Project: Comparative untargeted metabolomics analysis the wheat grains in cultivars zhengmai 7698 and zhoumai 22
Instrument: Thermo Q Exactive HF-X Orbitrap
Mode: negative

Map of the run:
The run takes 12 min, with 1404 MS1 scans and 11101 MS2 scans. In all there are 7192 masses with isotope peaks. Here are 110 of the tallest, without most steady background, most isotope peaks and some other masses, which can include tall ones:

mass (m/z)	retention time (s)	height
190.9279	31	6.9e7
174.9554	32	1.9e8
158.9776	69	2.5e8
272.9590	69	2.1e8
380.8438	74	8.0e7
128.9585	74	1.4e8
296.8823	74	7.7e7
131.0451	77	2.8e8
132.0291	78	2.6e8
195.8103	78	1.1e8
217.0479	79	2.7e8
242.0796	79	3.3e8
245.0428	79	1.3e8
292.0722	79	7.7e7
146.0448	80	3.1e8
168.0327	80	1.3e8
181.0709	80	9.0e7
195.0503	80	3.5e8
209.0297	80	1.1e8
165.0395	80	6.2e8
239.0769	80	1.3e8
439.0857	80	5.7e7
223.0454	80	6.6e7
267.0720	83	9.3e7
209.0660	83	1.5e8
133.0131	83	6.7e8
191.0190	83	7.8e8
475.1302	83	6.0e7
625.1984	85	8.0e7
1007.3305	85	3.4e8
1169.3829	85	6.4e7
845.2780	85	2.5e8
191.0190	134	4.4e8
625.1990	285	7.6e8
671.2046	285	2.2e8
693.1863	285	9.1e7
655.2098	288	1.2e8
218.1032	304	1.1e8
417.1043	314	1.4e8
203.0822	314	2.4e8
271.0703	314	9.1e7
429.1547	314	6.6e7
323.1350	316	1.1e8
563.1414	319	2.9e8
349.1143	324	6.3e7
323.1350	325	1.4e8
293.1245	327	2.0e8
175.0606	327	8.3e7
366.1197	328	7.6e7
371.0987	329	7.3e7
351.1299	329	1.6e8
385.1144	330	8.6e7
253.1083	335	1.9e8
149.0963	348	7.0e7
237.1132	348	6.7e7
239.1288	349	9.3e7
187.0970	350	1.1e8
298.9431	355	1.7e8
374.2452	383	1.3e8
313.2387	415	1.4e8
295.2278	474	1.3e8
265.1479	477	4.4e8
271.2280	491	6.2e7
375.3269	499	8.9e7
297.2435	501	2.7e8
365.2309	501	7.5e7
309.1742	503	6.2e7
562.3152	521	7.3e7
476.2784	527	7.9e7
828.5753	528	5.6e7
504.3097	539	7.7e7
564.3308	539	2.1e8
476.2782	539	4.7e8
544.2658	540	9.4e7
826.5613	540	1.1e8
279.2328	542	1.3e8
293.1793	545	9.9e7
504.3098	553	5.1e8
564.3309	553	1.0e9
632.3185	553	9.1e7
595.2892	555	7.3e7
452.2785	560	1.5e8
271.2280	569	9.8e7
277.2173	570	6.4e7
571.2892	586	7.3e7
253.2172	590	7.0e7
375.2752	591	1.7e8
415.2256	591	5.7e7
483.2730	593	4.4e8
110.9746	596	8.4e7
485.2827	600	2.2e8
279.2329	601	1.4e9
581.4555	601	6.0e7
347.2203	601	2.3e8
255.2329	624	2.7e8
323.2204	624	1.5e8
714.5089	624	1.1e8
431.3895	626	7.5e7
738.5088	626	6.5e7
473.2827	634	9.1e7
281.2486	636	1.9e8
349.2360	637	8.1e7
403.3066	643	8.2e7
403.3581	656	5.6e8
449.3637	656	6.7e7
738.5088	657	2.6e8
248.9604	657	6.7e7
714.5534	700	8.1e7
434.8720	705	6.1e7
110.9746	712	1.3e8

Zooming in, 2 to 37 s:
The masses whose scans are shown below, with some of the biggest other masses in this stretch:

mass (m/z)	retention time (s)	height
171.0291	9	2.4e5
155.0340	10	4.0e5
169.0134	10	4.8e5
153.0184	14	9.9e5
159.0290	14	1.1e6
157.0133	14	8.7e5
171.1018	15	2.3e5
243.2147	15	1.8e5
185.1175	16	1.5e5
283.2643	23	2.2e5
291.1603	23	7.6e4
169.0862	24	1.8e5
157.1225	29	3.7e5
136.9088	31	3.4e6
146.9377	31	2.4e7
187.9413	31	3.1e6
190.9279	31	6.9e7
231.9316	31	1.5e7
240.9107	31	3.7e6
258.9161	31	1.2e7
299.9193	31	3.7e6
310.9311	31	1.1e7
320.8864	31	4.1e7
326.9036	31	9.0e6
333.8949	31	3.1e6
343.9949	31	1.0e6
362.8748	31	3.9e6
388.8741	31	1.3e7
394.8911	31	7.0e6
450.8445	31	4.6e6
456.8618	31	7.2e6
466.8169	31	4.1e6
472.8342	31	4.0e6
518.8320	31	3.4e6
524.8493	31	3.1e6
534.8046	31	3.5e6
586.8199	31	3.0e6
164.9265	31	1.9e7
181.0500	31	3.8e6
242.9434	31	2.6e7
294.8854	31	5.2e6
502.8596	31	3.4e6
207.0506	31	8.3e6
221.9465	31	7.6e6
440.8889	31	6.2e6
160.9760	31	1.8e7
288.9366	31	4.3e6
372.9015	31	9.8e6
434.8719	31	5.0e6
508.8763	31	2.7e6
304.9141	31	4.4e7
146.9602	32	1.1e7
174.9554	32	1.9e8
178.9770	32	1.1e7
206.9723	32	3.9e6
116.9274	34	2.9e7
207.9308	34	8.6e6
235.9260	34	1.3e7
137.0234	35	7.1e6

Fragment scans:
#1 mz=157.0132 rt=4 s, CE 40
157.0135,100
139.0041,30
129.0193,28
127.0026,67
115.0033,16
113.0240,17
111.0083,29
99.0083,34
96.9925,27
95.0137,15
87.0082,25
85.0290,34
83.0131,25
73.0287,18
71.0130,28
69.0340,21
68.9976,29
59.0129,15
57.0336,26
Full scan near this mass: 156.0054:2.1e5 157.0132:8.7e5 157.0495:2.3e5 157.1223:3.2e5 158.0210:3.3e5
The ion is C6H5O5-. (p = 0.92).
Fragment ions: m/z 57.0336 C3H5O- (loss of C3O4); m/z 59.0129 C2H3O2- (loss of C4H2O3); m/z 68.9976 C3HO2- (loss of C3H4O3); m/z 69.0340 C4H5O- (loss of C2O4); m/z 71.0130 C3H3O2- (loss of C3H2O3); m/z 73.0287 C3H5O2- (loss of C3O3); m/z 83.0131 C4H3O2- (loss of C2H2O3); m/z 85.0290 C4H5O2- (loss of C2O3); m/z 87.0082 C3H3O3- (loss of C3H2O2); m/z 95.0137 C5H3O2- (loss of CH2O3); m/z 96.9925 C4HO3- (loss of C2H4O2); m/z 99.0083 C4H3O3- (loss of C2H2O2); m/z 111.0083 C5H3O3- (loss of CH2O2); m/z 113.0240 C5H5O3- (loss of CO2); m/z 115.0033 C4H3O4- (loss of C2H2O); m/z 127.0026 C5H3O4- (loss of CH2O); m/z 129.0193 C5H5O4- (loss of CO); m/z 157.0135 precursor

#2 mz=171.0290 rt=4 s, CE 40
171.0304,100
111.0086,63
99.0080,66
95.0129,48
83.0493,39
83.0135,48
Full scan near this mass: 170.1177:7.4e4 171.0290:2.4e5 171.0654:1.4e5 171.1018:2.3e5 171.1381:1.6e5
Tentative composition C7H7O5-. This ion alone may not settle the call. (p = 0.73) The spectrum may be mixed.
Fragment ions: m/z 83.0135 C4H3O2- (loss of C3H4O3); m/z 83.0493 C5H7O- (loss of C2O4); m/z 95.0129 C5H3O2- (loss of C2H4O3); m/z 99.0080 C4H3O3- (loss of C3H4O2); m/z 111.0086 C5H3O3- (loss of C2H4O2); m/z 171.0304 precursor

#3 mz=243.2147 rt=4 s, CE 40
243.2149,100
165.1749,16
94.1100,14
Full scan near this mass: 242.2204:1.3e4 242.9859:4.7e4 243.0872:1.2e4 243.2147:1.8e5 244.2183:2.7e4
Tentative composition C15H29O2-. The selected precursor is its M+2 isotope peak.

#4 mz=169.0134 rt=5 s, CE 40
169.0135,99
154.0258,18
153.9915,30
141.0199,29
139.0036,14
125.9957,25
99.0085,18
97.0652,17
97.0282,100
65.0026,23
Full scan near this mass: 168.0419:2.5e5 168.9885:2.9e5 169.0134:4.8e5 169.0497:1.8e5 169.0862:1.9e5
The ion is C7H5O5-. (p = 0.91).
Fragment ions: m/z 65.0026 C4HO- (loss of C3H4O4); m/z 97.0282 C5H5O2- (loss of C2O3); m/z 99.0085 C4H3O3- (loss of C3H2O2); m/z 169.0135 precursor

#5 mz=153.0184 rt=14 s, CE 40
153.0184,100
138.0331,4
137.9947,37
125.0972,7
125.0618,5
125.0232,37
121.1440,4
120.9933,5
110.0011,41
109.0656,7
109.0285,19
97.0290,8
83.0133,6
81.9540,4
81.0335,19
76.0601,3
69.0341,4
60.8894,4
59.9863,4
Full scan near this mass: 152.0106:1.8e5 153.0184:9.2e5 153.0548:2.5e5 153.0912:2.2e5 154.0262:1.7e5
Ion C7H5O4-, likely [M-H]- of C7H6O4; structure open. (p = 0.85).
Fragment ions: m/z 69.0341 C4H5O- (loss of C3O3); m/z 81.0335 C5H5O- (loss of C2O3); m/z 83.0133 C4H3O2- (loss of C3H2O2); m/z 97.0290 C5H5O2- (loss of C2O2); m/z 109.0285 C6H5O2- (loss of CO2); m/z 125.0232 C6H5O3- (loss of CO); m/z 153.0184 precursor

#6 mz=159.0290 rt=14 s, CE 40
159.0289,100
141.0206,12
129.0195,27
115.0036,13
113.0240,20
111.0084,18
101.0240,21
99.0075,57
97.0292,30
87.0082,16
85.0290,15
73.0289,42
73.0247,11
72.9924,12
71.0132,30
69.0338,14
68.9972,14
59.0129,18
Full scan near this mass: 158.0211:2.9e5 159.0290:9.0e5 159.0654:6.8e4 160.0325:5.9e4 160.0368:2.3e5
The ion is C6H7O5-. (p = 0.92).
Fragment ions: m/z 59.0129 C2H3O2- (loss of C4H4O3); m/z 68.9972 C3HO2- (loss of C3H6O3); m/z 69.0338 C4H5O- (loss of C2H2O4); m/z 71.0132 C3H3O2- (loss of C3H4O3); m/z 72.9924 C2HO3- (loss of C4H6O2); m/z 73.0289 C3H5O2- (loss of C3H2O3); m/z 85.0290 C4H5O2- (loss of C2H2O3); m/z 87.0082 C3H3O3- (loss of C3H4O2); m/z 97.0292 C5H5O2- (loss of CH2O3); m/z 99.0075 C4H3O3- (loss of C2H4O2); m/z 101.0240 C4H5O3- (loss of C2H2O2); m/z 111.0084 C5H3O3- (loss of CH4O2); m/z 113.0240 C5H5O3- (loss of CH2O2); m/z 115.0036 C4H3O4- (loss of C2H4O); m/z 159.0289 precursor

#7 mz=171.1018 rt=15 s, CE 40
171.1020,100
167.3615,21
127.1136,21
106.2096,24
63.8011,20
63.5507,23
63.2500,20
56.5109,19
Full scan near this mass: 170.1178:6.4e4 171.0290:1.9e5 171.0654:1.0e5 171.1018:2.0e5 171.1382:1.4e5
Tentative composition C9H15O3-. A better scan would help confirm this. The spectrum may be mixed.

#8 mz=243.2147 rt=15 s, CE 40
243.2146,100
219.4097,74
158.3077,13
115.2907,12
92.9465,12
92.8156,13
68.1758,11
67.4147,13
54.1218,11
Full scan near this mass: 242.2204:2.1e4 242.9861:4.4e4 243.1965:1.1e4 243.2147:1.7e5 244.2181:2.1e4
Tentative composition C15H29O2-. The selected precursor is its M+2 isotope peak.

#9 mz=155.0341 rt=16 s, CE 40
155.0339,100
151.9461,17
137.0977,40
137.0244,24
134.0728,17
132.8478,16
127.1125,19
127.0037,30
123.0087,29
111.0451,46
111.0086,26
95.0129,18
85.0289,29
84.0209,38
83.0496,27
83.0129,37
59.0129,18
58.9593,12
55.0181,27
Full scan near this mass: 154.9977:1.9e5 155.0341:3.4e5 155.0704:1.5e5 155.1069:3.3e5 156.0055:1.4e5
The ion is C7H7O4-. (p = 0.91).
Fragment ions: m/z 55.0181 C3H3O- (loss of C4H4O3); m/z 59.0129 C2H3O2- (loss of C5H4O2); m/z 83.0129 C4H3O2- (loss of C3H4O2); m/z 83.0496 C5H7O- (loss of C2O3); m/z 85.0289 C4H5O2- (loss of C3H2O2); m/z 95.0129 C5H3O2- (loss of C2H4O2); m/z 111.0086 C5H3O3- (loss of C2H4O); m/z 111.0451 C6H7O2- (loss of CO2); m/z 127.0037 C5H3O4- (loss of C2H4); m/z 155.0339 precursor

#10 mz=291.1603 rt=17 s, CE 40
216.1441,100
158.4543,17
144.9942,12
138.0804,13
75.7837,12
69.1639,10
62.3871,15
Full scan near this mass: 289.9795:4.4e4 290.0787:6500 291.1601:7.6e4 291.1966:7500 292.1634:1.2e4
Tentative composition C17H23O4-. A better scan would help confirm this. Some main peaks are unassigned, so the spectrum may be mixed.

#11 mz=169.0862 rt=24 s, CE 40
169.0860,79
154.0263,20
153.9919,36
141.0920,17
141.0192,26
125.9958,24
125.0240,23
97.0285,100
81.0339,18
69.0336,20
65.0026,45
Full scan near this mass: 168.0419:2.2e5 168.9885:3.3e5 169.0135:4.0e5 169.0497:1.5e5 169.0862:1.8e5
No annotation. The spectrum may be mixed.

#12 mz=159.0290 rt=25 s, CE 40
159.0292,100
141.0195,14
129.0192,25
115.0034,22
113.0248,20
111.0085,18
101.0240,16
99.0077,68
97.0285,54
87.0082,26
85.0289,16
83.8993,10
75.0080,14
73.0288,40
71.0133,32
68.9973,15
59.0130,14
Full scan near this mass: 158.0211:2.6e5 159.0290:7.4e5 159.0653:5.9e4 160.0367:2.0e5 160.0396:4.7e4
The ion is C6H7O5-. (p = 0.92).
Fragment ions: m/z 59.0130 C2H3O2- (loss of C4H4O3); m/z 68.9973 C3HO2- (loss of C3H6O3); m/z 71.0133 C3H3O2- (loss of C3H4O3); m/z 73.0288 C3H5O2- (loss of C3H2O3); m/z 75.0080 C2H3O3- (loss of C4H4O2); m/z 85.0289 C4H5O2- (loss of C2H2O3); m/z 87.0082 C3H3O3- (loss of C3H4O2); m/z 97.0285 C5H5O2- (loss of CH2O3); m/z 99.0077 C4H3O3- (loss of C2H4O2); m/z 101.0240 C4H5O3- (loss of C2H2O2); m/z 111.0085 C5H3O3- (loss of CH4O2); m/z 115.0034 C4H3O4- (loss of C2H4O); m/z 129.0192 C5H5O4- (loss of CH2O); m/z 159.0292 precursor

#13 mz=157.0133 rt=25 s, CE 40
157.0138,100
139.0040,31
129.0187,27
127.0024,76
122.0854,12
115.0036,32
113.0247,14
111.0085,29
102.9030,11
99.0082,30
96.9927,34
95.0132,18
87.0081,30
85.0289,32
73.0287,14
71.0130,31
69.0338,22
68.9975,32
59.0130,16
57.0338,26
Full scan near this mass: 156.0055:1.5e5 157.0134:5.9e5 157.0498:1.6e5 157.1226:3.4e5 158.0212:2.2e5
The ion is C6H5O5-. (p = 0.92).
Fragment ions: m/z 57.0338 C3H5O- (loss of C3O4); m/z 59.0130 C2H3O2- (loss of C4H2O3); m/z 68.9975 C3HO2- (loss of C3H4O3); m/z 69.0338 C4H5O- (loss of C2O4); m/z 71.0130 C3H3O2- (loss of C3H2O3); m/z 73.0287 C3H5O2- (loss of C3O3); m/z 85.0289 C4H5O2- (loss of C2O3); m/z 87.0081 C3H3O3- (loss of C3H2O2); m/z 95.0132 C5H3O2- (loss of CH2O3); m/z 96.9927 C4HO3- (loss of C2H4O2); m/z 99.0082 C4H3O3- (loss of C2H2O2); m/z 111.0085 C5H3O3- (loss of CH2O2); m/z 115.0036 C4H3O4- (loss of C2H2O); m/z 127.0024 C5H3O4- (loss of CH2O); m/z 129.0187 C5H5O4- (loss of CO); m/z 157.0138 precursor

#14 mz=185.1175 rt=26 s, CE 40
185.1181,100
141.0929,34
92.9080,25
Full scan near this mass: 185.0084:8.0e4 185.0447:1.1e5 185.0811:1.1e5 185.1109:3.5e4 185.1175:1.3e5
Tentative composition C10H17O3-. Possibly formed in the source. The spectrum may be mixed.

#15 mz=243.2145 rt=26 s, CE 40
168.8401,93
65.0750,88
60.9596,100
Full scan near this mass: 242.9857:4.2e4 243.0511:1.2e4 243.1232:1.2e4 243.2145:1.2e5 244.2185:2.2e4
Tentative composition C15H29O2-. The selected precursor is its M+2 isotope peak.

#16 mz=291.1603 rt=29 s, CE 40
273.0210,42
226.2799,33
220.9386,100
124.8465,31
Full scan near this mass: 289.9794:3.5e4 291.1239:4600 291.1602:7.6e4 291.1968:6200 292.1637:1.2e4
Tentative composition C17H23O4-. A better scan would help confirm this. Some main peaks are unassigned, so the spectrum may be mixed.

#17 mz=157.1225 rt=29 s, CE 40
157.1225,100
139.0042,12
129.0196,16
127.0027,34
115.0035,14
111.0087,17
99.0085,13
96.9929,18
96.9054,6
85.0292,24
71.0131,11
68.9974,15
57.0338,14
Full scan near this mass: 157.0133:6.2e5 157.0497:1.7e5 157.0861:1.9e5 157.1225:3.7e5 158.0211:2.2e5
Unknown. The spectrum may be mixed.

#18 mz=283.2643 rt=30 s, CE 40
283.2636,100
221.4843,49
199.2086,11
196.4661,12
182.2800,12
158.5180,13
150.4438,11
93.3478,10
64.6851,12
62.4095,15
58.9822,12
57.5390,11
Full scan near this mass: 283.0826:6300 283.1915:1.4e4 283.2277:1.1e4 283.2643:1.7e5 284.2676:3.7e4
The ion is C18H35O2-. A better scan would help confirm this. Some main peaks are unassigned, so the spectrum may be mixed.

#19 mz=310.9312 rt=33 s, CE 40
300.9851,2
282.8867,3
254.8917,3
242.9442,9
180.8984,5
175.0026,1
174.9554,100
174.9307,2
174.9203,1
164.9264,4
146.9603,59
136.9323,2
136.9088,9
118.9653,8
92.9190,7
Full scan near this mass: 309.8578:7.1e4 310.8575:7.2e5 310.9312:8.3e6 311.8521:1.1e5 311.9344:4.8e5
Reads as inorganic or metal-containing ion. (p = 0.80)

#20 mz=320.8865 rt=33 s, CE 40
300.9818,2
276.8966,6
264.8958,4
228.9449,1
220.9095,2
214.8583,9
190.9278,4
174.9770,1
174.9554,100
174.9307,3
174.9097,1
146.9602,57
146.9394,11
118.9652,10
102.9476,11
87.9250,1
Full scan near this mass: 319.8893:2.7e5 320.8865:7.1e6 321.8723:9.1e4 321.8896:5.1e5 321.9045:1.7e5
Reads as inorganic or metal-containing ion. (p = 0.80)

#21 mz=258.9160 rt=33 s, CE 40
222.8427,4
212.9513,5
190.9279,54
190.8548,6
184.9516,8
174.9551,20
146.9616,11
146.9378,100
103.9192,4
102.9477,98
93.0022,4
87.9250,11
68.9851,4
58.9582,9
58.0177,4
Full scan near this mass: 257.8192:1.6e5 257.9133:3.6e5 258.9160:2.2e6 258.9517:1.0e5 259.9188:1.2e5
Reads as inorganic or metal-containing ion. (p = 0.80)

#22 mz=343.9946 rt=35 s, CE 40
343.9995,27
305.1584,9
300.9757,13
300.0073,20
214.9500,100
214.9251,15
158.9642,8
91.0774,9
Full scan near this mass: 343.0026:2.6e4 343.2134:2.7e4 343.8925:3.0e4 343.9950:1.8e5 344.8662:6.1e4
Reads as inorganic or metal-containing ion. (p = 0.65)

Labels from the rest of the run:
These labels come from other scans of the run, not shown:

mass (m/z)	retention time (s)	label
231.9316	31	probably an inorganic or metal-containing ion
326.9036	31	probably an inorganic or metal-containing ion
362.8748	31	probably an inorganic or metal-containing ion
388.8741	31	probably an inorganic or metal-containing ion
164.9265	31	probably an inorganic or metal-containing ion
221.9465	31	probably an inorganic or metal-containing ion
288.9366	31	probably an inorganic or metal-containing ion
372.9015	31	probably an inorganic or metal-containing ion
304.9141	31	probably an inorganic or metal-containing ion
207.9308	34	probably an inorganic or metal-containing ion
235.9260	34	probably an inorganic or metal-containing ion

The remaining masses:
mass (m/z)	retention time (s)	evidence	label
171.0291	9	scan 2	tentatively C7H7O5- (the spectrum may be mixed)
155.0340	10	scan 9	C7H7O4-
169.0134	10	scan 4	C7H5O5-
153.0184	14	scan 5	probably C7H6O4 [M-H]-
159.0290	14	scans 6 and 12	C6H7O5-
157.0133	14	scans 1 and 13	C6H5O5-
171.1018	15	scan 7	tentatively C9H15O3- (the spectrum may be mixed)
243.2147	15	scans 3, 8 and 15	perhaps an isotope peak of C15H29O2-
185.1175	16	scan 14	tentatively C10H17O3- (the spectrum may be mixed)
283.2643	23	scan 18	probably C18H35O2- (the spectrum may be mixed)
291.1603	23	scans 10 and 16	tentatively C17H23O4- (the spectrum may be mixed)
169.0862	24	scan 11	no label
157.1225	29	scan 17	no label
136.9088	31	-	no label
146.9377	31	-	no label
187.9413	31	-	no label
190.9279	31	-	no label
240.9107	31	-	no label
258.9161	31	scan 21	probably an inorganic or metal-containing ion
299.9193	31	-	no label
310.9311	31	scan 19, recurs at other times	probably an inorganic or metal-containing ion (perhaps background, or a peak's tail)
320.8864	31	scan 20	probably an inorganic or metal-containing ion
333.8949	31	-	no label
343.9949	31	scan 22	probably an inorganic or metal-containing ion
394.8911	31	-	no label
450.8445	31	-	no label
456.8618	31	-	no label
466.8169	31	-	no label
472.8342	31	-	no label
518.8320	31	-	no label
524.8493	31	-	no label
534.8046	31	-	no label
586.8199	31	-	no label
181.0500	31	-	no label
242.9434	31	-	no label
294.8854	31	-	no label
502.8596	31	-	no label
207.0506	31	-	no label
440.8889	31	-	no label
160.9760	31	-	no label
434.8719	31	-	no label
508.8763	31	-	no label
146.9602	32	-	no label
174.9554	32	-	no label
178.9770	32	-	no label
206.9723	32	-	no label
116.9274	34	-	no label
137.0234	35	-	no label